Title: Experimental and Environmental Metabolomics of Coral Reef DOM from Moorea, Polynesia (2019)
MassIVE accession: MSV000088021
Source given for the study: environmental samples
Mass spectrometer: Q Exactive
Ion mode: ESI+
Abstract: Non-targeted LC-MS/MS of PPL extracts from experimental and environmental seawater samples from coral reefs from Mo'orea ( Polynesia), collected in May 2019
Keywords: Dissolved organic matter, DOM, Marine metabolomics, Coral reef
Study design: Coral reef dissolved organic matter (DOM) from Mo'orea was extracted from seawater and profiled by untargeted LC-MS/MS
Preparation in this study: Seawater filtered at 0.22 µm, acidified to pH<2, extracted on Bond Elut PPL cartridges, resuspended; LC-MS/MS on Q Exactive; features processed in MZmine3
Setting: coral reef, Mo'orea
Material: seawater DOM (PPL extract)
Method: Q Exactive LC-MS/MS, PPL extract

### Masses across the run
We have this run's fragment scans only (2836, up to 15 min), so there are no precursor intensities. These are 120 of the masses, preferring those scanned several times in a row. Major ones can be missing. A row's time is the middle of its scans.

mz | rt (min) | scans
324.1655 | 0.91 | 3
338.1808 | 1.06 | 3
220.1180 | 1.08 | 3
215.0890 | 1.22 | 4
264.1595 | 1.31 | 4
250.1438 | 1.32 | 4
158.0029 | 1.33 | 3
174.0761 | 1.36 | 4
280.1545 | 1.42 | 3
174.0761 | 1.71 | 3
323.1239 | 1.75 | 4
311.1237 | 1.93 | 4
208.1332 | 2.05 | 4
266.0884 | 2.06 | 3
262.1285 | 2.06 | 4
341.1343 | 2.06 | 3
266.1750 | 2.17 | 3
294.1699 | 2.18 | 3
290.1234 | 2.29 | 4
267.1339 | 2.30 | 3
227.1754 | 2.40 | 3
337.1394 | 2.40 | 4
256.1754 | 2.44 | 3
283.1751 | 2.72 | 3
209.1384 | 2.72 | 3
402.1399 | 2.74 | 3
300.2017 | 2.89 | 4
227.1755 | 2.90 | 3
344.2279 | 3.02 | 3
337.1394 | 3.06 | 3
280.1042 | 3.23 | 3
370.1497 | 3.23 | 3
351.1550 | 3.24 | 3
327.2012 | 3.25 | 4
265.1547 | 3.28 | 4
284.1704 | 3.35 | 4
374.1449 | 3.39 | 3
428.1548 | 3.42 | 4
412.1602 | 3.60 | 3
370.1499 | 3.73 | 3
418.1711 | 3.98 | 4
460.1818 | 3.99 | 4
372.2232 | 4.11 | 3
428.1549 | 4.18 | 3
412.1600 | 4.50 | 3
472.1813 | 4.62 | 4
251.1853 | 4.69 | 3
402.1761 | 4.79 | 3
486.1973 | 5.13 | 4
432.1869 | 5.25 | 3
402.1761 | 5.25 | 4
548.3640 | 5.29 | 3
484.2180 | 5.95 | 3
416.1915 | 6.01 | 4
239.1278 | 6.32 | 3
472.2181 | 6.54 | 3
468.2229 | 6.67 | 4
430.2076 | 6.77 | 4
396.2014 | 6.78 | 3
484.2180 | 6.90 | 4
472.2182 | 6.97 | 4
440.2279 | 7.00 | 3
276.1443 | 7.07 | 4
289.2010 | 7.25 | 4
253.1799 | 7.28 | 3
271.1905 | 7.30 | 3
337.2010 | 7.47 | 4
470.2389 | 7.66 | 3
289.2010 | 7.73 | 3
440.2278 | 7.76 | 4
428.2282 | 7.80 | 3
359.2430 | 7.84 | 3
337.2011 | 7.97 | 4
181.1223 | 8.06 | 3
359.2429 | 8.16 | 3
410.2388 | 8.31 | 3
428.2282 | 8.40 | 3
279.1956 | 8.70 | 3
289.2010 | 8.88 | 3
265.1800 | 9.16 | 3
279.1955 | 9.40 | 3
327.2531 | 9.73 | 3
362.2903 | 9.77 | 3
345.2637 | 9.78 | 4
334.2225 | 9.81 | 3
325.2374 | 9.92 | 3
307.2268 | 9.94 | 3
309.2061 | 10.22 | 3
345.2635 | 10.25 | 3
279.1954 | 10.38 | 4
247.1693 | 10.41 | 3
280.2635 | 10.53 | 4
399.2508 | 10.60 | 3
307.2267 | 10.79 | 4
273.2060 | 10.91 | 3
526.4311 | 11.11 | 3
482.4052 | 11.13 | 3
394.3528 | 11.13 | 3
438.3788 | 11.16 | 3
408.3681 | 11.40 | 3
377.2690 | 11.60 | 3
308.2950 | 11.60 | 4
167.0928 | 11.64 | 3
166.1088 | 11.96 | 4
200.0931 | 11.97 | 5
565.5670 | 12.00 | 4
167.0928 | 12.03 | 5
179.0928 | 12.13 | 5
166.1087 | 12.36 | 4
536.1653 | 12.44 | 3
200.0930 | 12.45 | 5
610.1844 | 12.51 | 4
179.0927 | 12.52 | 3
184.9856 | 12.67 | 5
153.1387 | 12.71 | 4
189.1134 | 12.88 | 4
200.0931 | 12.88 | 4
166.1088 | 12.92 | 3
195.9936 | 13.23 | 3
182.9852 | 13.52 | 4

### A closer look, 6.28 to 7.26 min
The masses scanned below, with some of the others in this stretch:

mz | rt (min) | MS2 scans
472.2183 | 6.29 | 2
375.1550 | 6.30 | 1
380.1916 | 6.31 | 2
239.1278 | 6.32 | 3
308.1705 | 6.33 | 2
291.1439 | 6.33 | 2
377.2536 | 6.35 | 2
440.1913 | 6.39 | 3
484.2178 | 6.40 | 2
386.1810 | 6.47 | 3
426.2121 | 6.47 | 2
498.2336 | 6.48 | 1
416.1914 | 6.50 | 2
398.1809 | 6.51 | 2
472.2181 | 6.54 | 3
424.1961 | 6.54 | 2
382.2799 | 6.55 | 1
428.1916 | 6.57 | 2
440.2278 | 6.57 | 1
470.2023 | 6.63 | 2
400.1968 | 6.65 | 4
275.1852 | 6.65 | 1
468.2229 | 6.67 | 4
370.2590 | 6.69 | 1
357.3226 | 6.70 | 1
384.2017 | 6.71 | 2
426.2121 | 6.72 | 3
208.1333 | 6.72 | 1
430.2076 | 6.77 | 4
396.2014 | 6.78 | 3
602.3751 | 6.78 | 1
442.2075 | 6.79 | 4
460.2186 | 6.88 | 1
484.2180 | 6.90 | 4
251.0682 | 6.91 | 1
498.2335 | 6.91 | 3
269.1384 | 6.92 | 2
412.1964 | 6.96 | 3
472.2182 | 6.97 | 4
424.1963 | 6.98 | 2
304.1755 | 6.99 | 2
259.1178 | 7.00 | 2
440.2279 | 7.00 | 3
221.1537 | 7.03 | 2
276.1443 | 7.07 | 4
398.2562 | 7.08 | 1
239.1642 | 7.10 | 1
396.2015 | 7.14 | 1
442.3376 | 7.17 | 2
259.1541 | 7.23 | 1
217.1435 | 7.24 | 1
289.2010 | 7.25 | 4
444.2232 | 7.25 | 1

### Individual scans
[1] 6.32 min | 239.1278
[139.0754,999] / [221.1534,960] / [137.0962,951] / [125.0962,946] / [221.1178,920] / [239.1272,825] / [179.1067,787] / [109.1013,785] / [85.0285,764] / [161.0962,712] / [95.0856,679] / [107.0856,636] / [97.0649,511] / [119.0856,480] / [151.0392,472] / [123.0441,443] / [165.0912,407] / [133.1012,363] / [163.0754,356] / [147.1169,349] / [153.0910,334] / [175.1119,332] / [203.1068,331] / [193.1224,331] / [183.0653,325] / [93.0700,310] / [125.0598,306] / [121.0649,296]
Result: Likely formula C13H18O4 ([M+H]+, ion C13H19O4+). Estimated probability 0.94.
Peak formulas, by exact mass: 85.0285 = C4H5O2+; 93.0700 = C7H9+; 95.0856 = C7H11+; 97.0649 = C6H9O+; 107.0856 = C8H11+; 109.1013 = C8H13+; 119.0856 = C9H11+; 121.0649 = C8H9O+; 123.0441 = C7H7O2+; 125.0598 = C7H9O2+; 125.0962 = C8H13O+; 133.1012 = C10H13+; 137.0962 = C9H13O+; 139.0754 = C8H11O2+; 147.1169 = C11H15+; 151.0392 = C8H7O3+; 153.0910 = C9H13O2+; 161.0962 = C11H13O+; 163.0754 = C10H11O2+; 165.0912 = C10H13O2+; 175.1119 = C12H15O+; 179.1067 = C11H15O2+; 183.0653 = C9H11O4+; 193.1224 = C12H17O2+; 203.1068 = C13H15O2+; 221.1178 = C13H17O3+; 239.1272 = precursor

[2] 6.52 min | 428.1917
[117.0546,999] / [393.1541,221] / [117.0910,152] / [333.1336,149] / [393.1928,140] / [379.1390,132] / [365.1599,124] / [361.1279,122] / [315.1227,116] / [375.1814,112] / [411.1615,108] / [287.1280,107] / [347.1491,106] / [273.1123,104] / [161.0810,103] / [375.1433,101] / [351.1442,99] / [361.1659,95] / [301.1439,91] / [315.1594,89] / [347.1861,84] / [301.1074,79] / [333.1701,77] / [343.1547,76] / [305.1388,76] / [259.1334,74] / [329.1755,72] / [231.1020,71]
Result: Likely formula C20H26O9 ([M+NH4]+, ion C20H30NO9+). Estimated probability 0.94.
Peak formulas, by exact mass: 117.0546 = C5H9O3+; 117.0910 = C6H13O2+; 161.0810 = C7H13O4+; 231.1020 = C14H15O3+; 259.1334 = C16H19O3+; 287.1280 = C17H19O4+; 301.1074 = C17H17O5+; 301.1439 = C18H21O4+; 305.1388 = C17H21O5+; 315.1227 = C18H19O5+; 315.1594 = C19H23O4+; 333.1336 = C18H21O6+; 333.1701 = C19H25O5+; 347.1491 = C19H23O6+; 351.1442 = C18H23O7+; 361.1279 = C19H21O7+; 365.1599 = C19H25O7+; 375.1433 = C20H23O7+; 379.1390 = C19H23O8+; 393.1541 = C20H25O8+

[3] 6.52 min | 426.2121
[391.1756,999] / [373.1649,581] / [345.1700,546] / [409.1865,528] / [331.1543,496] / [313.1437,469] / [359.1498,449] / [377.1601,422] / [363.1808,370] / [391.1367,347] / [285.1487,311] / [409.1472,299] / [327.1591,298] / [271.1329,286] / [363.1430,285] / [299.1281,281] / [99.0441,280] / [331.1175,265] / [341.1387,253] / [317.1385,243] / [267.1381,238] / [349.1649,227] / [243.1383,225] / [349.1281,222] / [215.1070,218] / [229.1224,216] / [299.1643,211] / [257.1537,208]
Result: Likely formula C21H28O8 ([M+NH4]+, ion C21H32NO8+). Estimated probability 0.97.
Peak formulas, by exact mass: 99.0441 = C5H7O2+; 215.1070 = C14H15O2+; 229.1224 = C15H17O2+; 243.1383 = C16H19O2+; 257.1537 = C17H21O2+; 267.1381 = C18H19O2+; 285.1487 = C18H21O3+; 299.1281 = C18H19O4+; 299.1643 = C19H23O3+; 313.1437 = C19H21O4+; 317.1385 = C18H21O5+; 327.1591 = C20H23O4+; 331.1175 = C18H19O6+; 331.1543 = C19H23O5+; 341.1387 = C20H21O5+; 345.1700 = C20H25O5+; 349.1281 = C18H21O7+; 349.1649 = C19H25O6+; 359.1498 = C20H23O6+; 363.1808 = C20H27O6+; 373.1649 = C21H25O6+; 377.1601 = C20H25O7+; 391.1756 = C21H27O7+; 409.1865 = C21H29O8+

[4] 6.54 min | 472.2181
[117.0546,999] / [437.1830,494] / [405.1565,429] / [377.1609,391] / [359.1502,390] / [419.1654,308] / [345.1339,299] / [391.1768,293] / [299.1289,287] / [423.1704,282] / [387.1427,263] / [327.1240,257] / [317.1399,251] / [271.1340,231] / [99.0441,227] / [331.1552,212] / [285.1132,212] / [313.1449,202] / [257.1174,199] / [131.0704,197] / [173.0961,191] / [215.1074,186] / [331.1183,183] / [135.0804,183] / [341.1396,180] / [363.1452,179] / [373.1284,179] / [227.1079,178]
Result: Likely formula C22H30O10 ([M+NH4]+, ion C22H34NO10+). Estimated probability 0.96.
Peak formulas, by exact mass: 99.0441 = C5H7O2+; 117.0546 = C5H9O3+; 131.0704 = C6H11O3+; 135.0804 = C9H11O+; 173.0961 = C12H13O+; 215.1074 = C14H15O2+; 257.1174 = C16H17O3+; 331.1552 = C19H23O5+; 341.1396 = C20H21O5+; 345.1339 = C19H21O6+; 359.1502 = C20H23O6+; 373.1284 = C20H21O7+; 377.1609 = C20H25O7+

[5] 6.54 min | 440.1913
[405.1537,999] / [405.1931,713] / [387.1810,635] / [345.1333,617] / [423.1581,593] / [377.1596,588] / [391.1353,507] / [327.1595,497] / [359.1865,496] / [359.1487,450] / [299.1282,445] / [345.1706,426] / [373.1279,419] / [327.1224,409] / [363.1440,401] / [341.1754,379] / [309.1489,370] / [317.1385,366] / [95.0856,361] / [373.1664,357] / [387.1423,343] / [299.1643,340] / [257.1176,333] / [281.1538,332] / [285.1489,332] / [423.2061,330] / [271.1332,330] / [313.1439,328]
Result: Likely formula C21H26O9 ([M+NH4]+, ion C21H30NO9+). Estimated probability 0.95.
Peak formulas, by exact mass: 95.0856 = C7H11+; 257.1176 = C16H17O3+; 271.1332 = C17H19O3+; 281.1538 = C19H21O2+; 285.1489 = C18H21O3+; 299.1282 = C18H19O4+; 299.1643 = C19H23O3+; 309.1489 = C20H21O3+; 313.1439 = C19H21O4+; 317.1385 = C18H21O5+; 327.1224 = C19H19O5+; 327.1595 = C20H23O4+; 345.1333 = C19H21O6+; 345.1706 = C20H25O5+; 359.1487 = C20H23O6+; 363.1440 = C19H23O7+; 373.1279 = C20H21O7+; 377.1596 = C20H25O7+; 405.1537 = C21H25O8+

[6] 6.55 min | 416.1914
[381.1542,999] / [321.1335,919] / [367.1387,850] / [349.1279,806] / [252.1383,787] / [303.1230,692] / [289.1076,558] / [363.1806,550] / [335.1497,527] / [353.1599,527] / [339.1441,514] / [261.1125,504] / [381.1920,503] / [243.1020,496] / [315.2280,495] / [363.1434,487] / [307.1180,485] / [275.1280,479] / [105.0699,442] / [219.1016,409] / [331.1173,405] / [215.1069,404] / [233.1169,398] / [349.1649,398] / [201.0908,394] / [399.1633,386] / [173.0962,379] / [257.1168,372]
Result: Composition C19H30NO9+; not identified further. Estimated probability 1.00.
Peak formulas, by exact mass: 105.0699 = C8H9+; 173.0962 = C12H13O+; 201.0908 = C13H13O2+; 215.1069 = C14H15O2+; 219.1016 = C13H15O3+; 233.1169 = C14H17O3+; 252.1383 = C17H18NO+; 257.1168 = C16H17O3+; 275.1280 = C16H19O4+; 289.1076 = C16H17O5+; 303.1230 = C17H19O5+; 307.1180 = C16H19O6+; 321.1335 = C17H21O6+; 331.1173 = C18H19O6+; 335.1497 = C18H23O6+; 339.1441 = C17H23O7+; 349.1279 = C18H21O7+; 353.1599 = C18H25O7+; 363.1434 = C19H23O7+; 367.1387 = C18H23O8+; 381.1542 = C19H25O8+

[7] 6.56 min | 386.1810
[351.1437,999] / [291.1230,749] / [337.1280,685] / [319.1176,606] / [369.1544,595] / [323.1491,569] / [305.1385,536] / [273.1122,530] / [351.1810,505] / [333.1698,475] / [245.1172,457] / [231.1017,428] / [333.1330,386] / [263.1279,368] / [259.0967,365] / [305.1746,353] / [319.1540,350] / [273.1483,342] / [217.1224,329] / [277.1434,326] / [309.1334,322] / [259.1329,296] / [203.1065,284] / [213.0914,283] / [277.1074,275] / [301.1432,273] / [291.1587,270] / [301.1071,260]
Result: Likely formula C18H24O8 ([M+NH4]+, ion C18H28NO8+). Estimated probability 0.99.
Peak formulas, by exact mass: 203.1065 = C13H15O2+; 217.1224 = C14H17O2+; 245.1172 = C15H17O3+; 259.0967 = C15H15O4+; 259.1329 = C16H19O3+; 263.1279 = C15H19O4+; 273.1122 = C16H17O4+; 273.1483 = C17H21O3+; 277.1074 = C15H17O5+; 277.1434 = C16H21O4+; 291.1230 = C16H19O5+; 291.1587 = C17H23O4+; 301.1071 = C17H17O5+; 305.1385 = C17H21O5+; 309.1334 = C16H21O6+; 319.1176 = C17H19O6+; 323.1491 = C17H23O6+; 333.1330 = C18H21O6+; 337.1280 = C17H21O7+; 351.1437 = C18H23O7+; 369.1544 = C18H25O8+

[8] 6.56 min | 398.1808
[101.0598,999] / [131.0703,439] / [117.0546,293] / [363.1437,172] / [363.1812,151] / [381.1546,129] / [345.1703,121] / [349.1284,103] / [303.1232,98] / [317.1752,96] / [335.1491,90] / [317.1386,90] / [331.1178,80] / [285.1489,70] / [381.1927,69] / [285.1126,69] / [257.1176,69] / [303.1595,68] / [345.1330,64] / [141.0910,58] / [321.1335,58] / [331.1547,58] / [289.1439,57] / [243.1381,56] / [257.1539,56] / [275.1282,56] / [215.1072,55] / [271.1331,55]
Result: Likely formula C19H24O8 ([M+NH4]+, ion C19H28NO8+). Estimated probability 0.98.
Peak formulas, by exact mass: 101.0598 = C5H9O2+; 117.0546 = C5H9O3+; 131.0703 = C6H11O3+; 141.0910 = C8H13O2+; 215.1072 = C14H15O2+; 243.1381 = C16H19O2+; 257.1176 = C16H17O3+; 257.1539 = C17H21O2+; 271.1331 = C17H19O3+; 275.1282 = C16H19O4+; 285.1126 = C17H17O4+; 285.1489 = C18H21O3+; 289.1439 = C17H21O4+; 303.1232 = C17H19O5+; 303.1595 = C18H23O4+; 317.1386 = C18H21O5+; 321.1335 = C17H21O6+; 331.1178 = C18H19O6+; 335.1491 = C18H23O6+; 345.1330 = C19H21O6+; 349.1284 = C18H21O7+; 363.1437 = C19H23O7+; 381.1546 = C19H25O8+

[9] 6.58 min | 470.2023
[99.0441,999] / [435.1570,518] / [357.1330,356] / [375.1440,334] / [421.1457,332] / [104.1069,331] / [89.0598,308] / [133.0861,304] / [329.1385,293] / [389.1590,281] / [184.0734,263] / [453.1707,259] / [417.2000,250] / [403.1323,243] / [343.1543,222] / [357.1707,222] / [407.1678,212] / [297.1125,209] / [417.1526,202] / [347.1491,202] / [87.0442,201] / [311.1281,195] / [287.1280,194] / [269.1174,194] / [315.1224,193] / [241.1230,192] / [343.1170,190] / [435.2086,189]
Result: Composition C22H32NO10+; not identified further. Estimated probability 0.99.
Peak formulas, by exact mass: 87.0442 = C4H7O2+; 89.0598 = C4H9O2+; 99.0441 = C5H7O2+; 133.0861 = C6H13O3+; 241.1230 = C16H17O2+; 287.1280 = C17H19O4+; 311.1281 = C19H19O4+; 329.1385 = C19H21O5+; 343.1170 = C19H19O6+; 343.1543 = C20H23O5+; 347.1491 = C19H23O6+; 357.1330 = C20H21O6+; 357.1707 = C21H25O5+; 375.1440 = C20H23O7+; 389.1590 = C21H25O7+; 417.2000 = C19H31NO9+•

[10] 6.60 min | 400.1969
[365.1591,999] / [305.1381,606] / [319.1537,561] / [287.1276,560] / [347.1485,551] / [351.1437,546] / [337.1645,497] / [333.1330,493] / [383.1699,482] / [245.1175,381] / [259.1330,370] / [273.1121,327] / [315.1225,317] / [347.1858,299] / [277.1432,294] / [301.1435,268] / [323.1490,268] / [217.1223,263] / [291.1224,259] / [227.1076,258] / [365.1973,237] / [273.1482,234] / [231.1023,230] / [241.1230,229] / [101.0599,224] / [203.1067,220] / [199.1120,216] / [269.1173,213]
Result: Likely formula C19H26O8 ([M+NH4]+, ion C19H30NO8+). Estimated probability 0.96.
Peak formulas, by exact mass: 101.0599 = C5H9O2+; 199.1120 = C14H15O+; 203.1067 = C13H15O2+; 217.1223 = C14H17O2+; 241.1230 = C16H17O2+; 259.1330 = C16H19O3+; 269.1173 = C17H17O3+; 273.1121 = C16H17O4+; 273.1482 = C17H21O3+; 277.1432 = C16H21O4+; 287.1276 = C17H19O4+; 291.1224 = C16H19O5+; 301.1435 = C18H21O4+; 305.1381 = C17H21O5+; 315.1225 = C18H19O5+; 319.1537 = C18H23O5+; 323.1490 = C17H23O6+; 333.1330 = C18H21O6+; 337.1645 = C18H25O6+; 347.1485 = C19H23O6+; 351.1437 = C18H23O7+; 365.1591 = C19H25O7+; 383.1699 = C19H27O8+

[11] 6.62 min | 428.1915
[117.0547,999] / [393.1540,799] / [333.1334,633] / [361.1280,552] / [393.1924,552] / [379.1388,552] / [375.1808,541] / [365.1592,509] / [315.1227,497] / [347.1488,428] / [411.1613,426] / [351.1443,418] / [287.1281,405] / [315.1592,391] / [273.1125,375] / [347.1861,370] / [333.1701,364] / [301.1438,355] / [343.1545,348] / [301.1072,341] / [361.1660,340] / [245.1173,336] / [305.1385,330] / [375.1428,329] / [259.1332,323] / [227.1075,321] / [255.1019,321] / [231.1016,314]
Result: Likely formula C20H26O9 ([M+NH4]+, ion C20H30NO9+). Estimated probability 0.96.
Peak formulas, by exact mass: 117.0547 = C5H9O3+; 227.1075 = C15H15O2+; 231.1016 = C14H15O3+; 245.1173 = C15H17O3+; 259.1332 = C16H19O3+; 287.1281 = C17H19O4+; 301.1072 = C17H17O5+; 301.1438 = C18H21O4+; 305.1385 = C17H21O5+; 315.1227 = C18H19O5+; 315.1592 = C19H23O4+; 333.1334 = C18H21O6+; 333.1701 = C19H25O5+; 347.1488 = C19H23O6+; 351.1443 = C18H23O7+; 361.1280 = C19H21O7+; 365.1592 = C19H25O7+; 379.1388 = C19H23O8+; 393.1540 = C20H25O8+

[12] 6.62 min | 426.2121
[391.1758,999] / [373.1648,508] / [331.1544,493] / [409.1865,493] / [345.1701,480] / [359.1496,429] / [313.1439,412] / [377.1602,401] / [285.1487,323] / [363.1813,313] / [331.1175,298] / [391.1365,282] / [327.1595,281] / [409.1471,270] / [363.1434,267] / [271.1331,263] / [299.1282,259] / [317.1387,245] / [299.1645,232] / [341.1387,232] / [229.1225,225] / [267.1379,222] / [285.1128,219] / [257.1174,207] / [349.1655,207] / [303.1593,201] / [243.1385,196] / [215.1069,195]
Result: Likely formula C21H28O8 ([M+NH4]+, ion C21H32NO8+). Estimated probability 0.96.
Peak formulas, by exact mass: 215.1069 = C14H15O2+; 229.1225 = C15H17O2+; 243.1385 = C16H19O2+; 267.1379 = C18H19O2+; 285.1487 = C18H21O3+; 299.1282 = C18H19O4+; 299.1645 = C19H23O3+; 303.1593 = C18H23O4+; 313.1439 = C19H21O4+; 317.1387 = C18H21O5+; 327.1595 = C20H23O4+; 331.1175 = C18H19O6+; 331.1544 = C19H23O5+; 341.1387 = C20H21O5+; 345.1701 = C20H25O5+; 349.1655 = C19H25O6+; 359.1496 = C20H23O6+; 363.1434 = C19H23O7+; 363.1813 = C20H27O6+; 373.1648 = C21H25O6+; 377.1602 = C20H25O7+; 391.1758 = C21H27O7+; 409.1865 = C21H29O8+

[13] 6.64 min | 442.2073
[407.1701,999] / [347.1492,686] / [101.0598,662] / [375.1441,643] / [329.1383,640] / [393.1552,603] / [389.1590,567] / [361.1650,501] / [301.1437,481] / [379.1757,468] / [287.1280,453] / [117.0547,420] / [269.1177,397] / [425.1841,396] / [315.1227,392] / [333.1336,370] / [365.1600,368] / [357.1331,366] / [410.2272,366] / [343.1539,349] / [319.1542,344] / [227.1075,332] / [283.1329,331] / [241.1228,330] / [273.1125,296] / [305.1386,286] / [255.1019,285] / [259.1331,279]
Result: Likely formula C21H28O9 ([M+NH4]+, ion C21H32NO9+). Estimated probability 0.98.
Peak formulas, by exact mass: 101.0598 = C5H9O2+; 117.0547 = C5H9O3+; 227.1075 = C15H15O2+; 241.1228 = C16H17O2+; 259.1331 = C16H19O3+; 283.1329 = C18H19O3+; 301.1437 = C18H21O4+; 305.1386 = C17H21O5+; 315.1227 = C18H19O5+; 319.1542 = C18H23O5+; 329.1383 = C19H21O5+; 333.1336 = C18H21O6+; 343.1539 = C20H23O5+; 347.1492 = C19H23O6+; 357.1331 = C20H21O6+; 361.1650 = C20H25O6+; 365.1600 = C19H25O7+; 375.1441 = C20H23O7+; 379.1757 = C20H27O7+; 389.1590 = C21H25O7+; 393.1552 = C20H25O8+; 407.1701 = C21H27O8+

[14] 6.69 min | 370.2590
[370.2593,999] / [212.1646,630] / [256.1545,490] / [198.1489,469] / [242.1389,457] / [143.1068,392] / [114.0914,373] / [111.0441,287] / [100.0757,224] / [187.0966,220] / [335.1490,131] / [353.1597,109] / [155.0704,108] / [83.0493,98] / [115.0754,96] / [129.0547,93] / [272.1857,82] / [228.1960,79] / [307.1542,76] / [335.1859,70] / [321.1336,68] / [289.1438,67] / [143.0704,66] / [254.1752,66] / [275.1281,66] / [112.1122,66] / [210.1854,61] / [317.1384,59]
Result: Tentative composition C20H36NO5+. Estimated probability 0.81.
Peak formulas, by exact mass: 83.0493 = C5H7O+; 100.0757 = C5H10NO+; 111.0441 = C6H7O2+; 112.1122 = C7H14N+; 114.0914 = C6H12NO+; 115.0754 = C6H11O2+; 129.0547 = C6H9O3+; 143.0704 = C7H11O3+; 143.1068 = C8H15O2+; 155.0704 = C8H11O3+; 187.0966 = C9H15O4+; 198.1489 = C11H20NO2+; 210.1854 = C13H24NO+; 212.1646 = C12H22NO2+; 228.1960 = C13H26NO2+; 242.1389 = C12H20NO4+; 254.1752 = C14H24NO3+; 256.1545 = C13H22NO4+; 272.1857 = C14H26NO4+; 370.2593 = precursor

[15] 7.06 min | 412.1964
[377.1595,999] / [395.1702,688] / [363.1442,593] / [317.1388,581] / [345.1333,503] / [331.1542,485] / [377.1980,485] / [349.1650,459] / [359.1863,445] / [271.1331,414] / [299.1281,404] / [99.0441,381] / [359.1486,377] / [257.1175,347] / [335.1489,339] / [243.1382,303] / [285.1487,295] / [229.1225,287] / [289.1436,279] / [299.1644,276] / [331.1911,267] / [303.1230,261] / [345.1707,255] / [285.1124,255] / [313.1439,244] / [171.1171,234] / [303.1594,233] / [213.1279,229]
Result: Likely formula C20H26O8 ([M+NH4]+, ion C20H30NO8+). Estimated probability 0.98.
Peak formulas, by exact mass: 99.0441 = C5H7O2+; 171.1171 = C13H15+; 213.1279 = C15H17O+; 229.1225 = C15H17O2+; 243.1382 = C16H19O2+; 271.1331 = C17H19O3+; 285.1124 = C17H17O4+; 285.1487 = C18H21O3+; 289.1436 = C17H21O4+; 299.1281 = C18H19O4+; 299.1644 = C19H23O3+; 303.1230 = C17H19O5+; 303.1594 = C18H23O4+; 313.1439 = C19H21O4+; 317.1388 = C18H21O5+; 331.1542 = C19H23O5+; 335.1489 = C18H23O6+; 345.1333 = C19H21O6+; 349.1650 = C19H25O6+; 359.1486 = C20H23O6+; 363.1442 = C19H23O7+; 377.1595 = C20H25O7+; 395.1702 = C20H27O8+

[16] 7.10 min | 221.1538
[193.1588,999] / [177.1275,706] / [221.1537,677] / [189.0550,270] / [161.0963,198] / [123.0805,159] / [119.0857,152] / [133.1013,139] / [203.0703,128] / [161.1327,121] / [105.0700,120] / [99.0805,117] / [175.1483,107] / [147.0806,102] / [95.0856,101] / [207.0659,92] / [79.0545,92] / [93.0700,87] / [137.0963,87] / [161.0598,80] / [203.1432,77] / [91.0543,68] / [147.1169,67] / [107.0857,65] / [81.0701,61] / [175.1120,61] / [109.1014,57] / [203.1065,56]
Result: Composition C14H21O2+; not identified further. Estimated probability 1.00.
Peak formulas, by exact mass: 79.0545 = C6H7+; 81.0701 = C6H9+; 91.0543 = C7H7+; 93.0700 = C7H9+; 95.0856 = C7H11+; 99.0805 = C6H11O+; 105.0700 = C8H9+; 107.0857 = C8H11+; 109.1014 = C8H13+; 119.0857 = C9H11+; 123.0805 = C8H11O+; 133.1013 = C10H13+; 137.0963 = C9H13O+; 147.0806 = C10H11O+; 147.1169 = C11H15+; 161.0963 = C11H13O+; 161.1327 = C12H17+; 175.1120 = C12H15O+; 175.1483 = C13H19+; 177.1275 = C12H17O+; 193.1588 = C13H21O+; 203.1432 = C14H19O+; 221.1537 = precursor

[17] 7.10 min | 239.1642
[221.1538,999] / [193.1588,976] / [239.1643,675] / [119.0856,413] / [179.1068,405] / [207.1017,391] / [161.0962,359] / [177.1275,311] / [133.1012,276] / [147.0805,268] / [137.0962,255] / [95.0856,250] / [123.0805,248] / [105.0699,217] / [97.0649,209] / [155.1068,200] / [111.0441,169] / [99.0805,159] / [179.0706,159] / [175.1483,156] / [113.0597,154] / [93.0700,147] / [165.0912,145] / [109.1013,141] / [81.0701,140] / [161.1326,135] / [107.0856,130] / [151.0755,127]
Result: Composition C14H23O3+; not identified further. Estimated probability 1.00.
Peak formulas, by exact mass: 81.0701 = C6H9+; 93.0700 = C7H9+; 95.0856 = C7H11+; 97.0649 = C6H9O+; 99.0805 = C6H11O+; 105.0699 = C8H9+; 107.0856 = C8H11+; 109.1013 = C8H13+; 111.0441 = C6H7O2+; 113.0597 = C6H9O2+; 119.0856 = C9H11+; 123.0805 = C8H11O+; 133.1012 = C10H13+; 137.0962 = C9H13O+; 151.0755 = C9H11O2+; 155.1068 = C9H15O2+; 161.0962 = C11H13O+; 161.1326 = C12H17+; 165.0912 = C10H13O2+; 175.1483 = C13H19+; 177.1275 = C12H17O+; 179.1068 = C11H15O2+; 193.1588 = C13H21O+; 221.1538 = C14H21O2+; 239.1643 = precursor

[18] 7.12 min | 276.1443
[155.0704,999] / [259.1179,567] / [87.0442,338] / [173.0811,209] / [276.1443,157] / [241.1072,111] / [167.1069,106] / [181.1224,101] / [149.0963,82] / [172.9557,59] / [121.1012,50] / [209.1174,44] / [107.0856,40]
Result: Composition C12H22NO6+; not identified further. Estimated probability 1.00.
Peak formulas, by exact mass: 87.0442 = C4H7O2+; 107.0856 = C8H11+; 121.1012 = C9H13+; 149.0963 = C10H13O+; 155.0704 = C8H11O3+; 167.1069 = C10H15O2+; 173.0811 = C8H13O4+; 181.1224 = C11H17O2+; 241.1072 = C12H17O5+; 259.1179 = C12H19O6+; 276.1443 = precursor

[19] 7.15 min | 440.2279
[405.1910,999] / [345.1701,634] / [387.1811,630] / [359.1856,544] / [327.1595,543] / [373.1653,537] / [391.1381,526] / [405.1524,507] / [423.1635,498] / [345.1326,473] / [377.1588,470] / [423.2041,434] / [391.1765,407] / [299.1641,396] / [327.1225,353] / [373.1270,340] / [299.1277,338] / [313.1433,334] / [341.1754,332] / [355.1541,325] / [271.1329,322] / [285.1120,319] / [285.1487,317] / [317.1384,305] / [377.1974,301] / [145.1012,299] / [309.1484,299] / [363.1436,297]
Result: Likely formula C22H30O8 ([M+NH4]+, ion C22H34NO8+). Estimated probability 0.95.
Peak formulas, by exact mass: 145.1012 = C11H13+; 299.1641 = C19H23O3+; 309.1484 = C20H21O3+; 313.1433 = C19H21O4+; 327.1225 = C19H19O5+; 327.1595 = C20H23O4+; 341.1754 = C21H25O4+; 345.1326 = C19H21O6+; 345.1701 = C20H25O5+; 355.1541 = C21H23O5+; 359.1856 = C21H27O5+; 363.1436 = C19H23O7+; 373.1653 = C21H25O6+; 377.1588 = C20H25O7+; 387.1811 = C22H27O6+; 391.1765 = C21H27O7+; 405.1910 = C22H29O7+

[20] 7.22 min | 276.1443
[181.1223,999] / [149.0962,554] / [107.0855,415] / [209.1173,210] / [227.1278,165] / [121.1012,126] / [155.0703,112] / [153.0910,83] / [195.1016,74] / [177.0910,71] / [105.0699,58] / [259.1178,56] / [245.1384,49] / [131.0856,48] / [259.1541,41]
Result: Composition C12H22NO6+; not identified further. Estimated probability 0.98.
Peak formulas, by exact mass: 105.0699 = C8H9+; 107.0855 = C8H11+; 121.1012 = C9H13+; 131.0856 = C10H11+; 149.0962 = C10H13O+; 153.0910 = C9H13O2+; 155.0703 = C8H11O3+; 177.0910 = C11H13O2+; 181.1223 = C11H17O2+; 195.1016 = C11H15O3+; 259.1178 = C12H19O6+

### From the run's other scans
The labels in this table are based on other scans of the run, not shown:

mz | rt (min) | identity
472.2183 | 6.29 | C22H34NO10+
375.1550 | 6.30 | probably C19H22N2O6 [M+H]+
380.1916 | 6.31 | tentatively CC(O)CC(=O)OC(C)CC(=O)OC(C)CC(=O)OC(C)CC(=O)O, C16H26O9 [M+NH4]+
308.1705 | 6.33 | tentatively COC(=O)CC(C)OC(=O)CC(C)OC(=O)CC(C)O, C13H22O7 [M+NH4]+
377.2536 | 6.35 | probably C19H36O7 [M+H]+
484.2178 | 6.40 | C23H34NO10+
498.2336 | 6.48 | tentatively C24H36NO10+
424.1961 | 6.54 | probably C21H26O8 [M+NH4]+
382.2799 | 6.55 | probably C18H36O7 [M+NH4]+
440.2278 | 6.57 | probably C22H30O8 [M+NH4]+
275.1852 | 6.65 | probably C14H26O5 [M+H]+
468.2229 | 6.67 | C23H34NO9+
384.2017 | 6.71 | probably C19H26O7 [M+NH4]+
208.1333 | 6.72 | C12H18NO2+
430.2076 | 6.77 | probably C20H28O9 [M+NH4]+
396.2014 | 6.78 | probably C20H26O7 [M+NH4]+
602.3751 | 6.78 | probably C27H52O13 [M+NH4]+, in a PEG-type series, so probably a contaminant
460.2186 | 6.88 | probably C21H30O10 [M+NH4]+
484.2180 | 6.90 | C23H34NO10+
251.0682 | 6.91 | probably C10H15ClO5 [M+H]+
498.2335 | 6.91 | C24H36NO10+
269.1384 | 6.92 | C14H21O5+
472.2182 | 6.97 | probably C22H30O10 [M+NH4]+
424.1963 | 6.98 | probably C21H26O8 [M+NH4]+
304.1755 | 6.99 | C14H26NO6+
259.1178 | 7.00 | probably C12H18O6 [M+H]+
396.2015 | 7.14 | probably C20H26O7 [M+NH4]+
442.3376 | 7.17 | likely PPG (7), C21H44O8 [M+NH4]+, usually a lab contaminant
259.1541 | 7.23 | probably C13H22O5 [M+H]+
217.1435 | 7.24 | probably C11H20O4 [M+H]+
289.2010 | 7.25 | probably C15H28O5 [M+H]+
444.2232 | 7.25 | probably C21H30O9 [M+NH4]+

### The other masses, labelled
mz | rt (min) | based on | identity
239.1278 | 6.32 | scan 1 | probably C13H18O4 [M+H]+
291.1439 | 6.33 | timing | probably [M+H]+ of the molecule that gives 308.1705 (tentatively COC(=O)CC(C)OC(=O)CC(C)OC(=O)CC(C)O)
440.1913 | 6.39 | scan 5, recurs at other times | probably C21H26O9 [M+NH4]+ (perhaps background, or a peak's tail)
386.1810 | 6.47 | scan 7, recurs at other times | probably C18H24O8 [M+NH4]+ (perhaps background, or a peak's tail)
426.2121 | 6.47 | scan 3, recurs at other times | probably C21H28O8 [M+NH4]+ (perhaps background, or a peak's tail)
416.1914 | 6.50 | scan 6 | C19H30NO9+
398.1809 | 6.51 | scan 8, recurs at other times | probably C19H24O8 [M+NH4]+ (perhaps background, or a peak's tail)
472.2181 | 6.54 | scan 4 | probably C22H30O10 [M+NH4]+
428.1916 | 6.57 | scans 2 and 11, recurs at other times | probably C20H26O9 [M+NH4]+ (perhaps background, or a peak's tail)
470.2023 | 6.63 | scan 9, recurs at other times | C22H32NO10+ (perhaps background, or a peak's tail)
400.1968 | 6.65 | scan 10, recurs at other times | probably C19H26O8 [M+NH4]+ (perhaps background, or a peak's tail)
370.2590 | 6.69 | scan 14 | tentatively C20H36NO5+
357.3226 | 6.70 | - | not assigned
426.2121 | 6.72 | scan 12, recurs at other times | probably C21H28O8 [M+NH4]+ (perhaps background, or a peak's tail)
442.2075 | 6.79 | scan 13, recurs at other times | probably C21H28O9 [M+NH4]+ (perhaps background, or a peak's tail)
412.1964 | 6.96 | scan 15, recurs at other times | probably C20H26O8 [M+NH4]+ (perhaps background, or a peak's tail)
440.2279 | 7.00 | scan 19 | probably C22H30O8 [M+NH4]+
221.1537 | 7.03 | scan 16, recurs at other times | C14H21O2+ (perhaps background, or a peak's tail)
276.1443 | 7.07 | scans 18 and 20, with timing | probably [M+NH4]+ of the molecule that gives 259.1178 (C12H18O6)
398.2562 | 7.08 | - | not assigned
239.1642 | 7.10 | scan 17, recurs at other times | C14H23O3+ (perhaps background, or a peak's tail)

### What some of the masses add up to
- At 6.33 min, 2 masses probably come from one molecule, tentatively COC(=O)CC(C)OC(=O)CC(C)OC(=O)CC(C)O (C13H22O7): 308.1705 [M+NH4]+ and 291.1439 [M+H]+.
- At 7.00 min, 2 masses probably come from one molecule, C12H18O6: 259.1178 [M+H]+ and 276.1443 [M+NH4]+.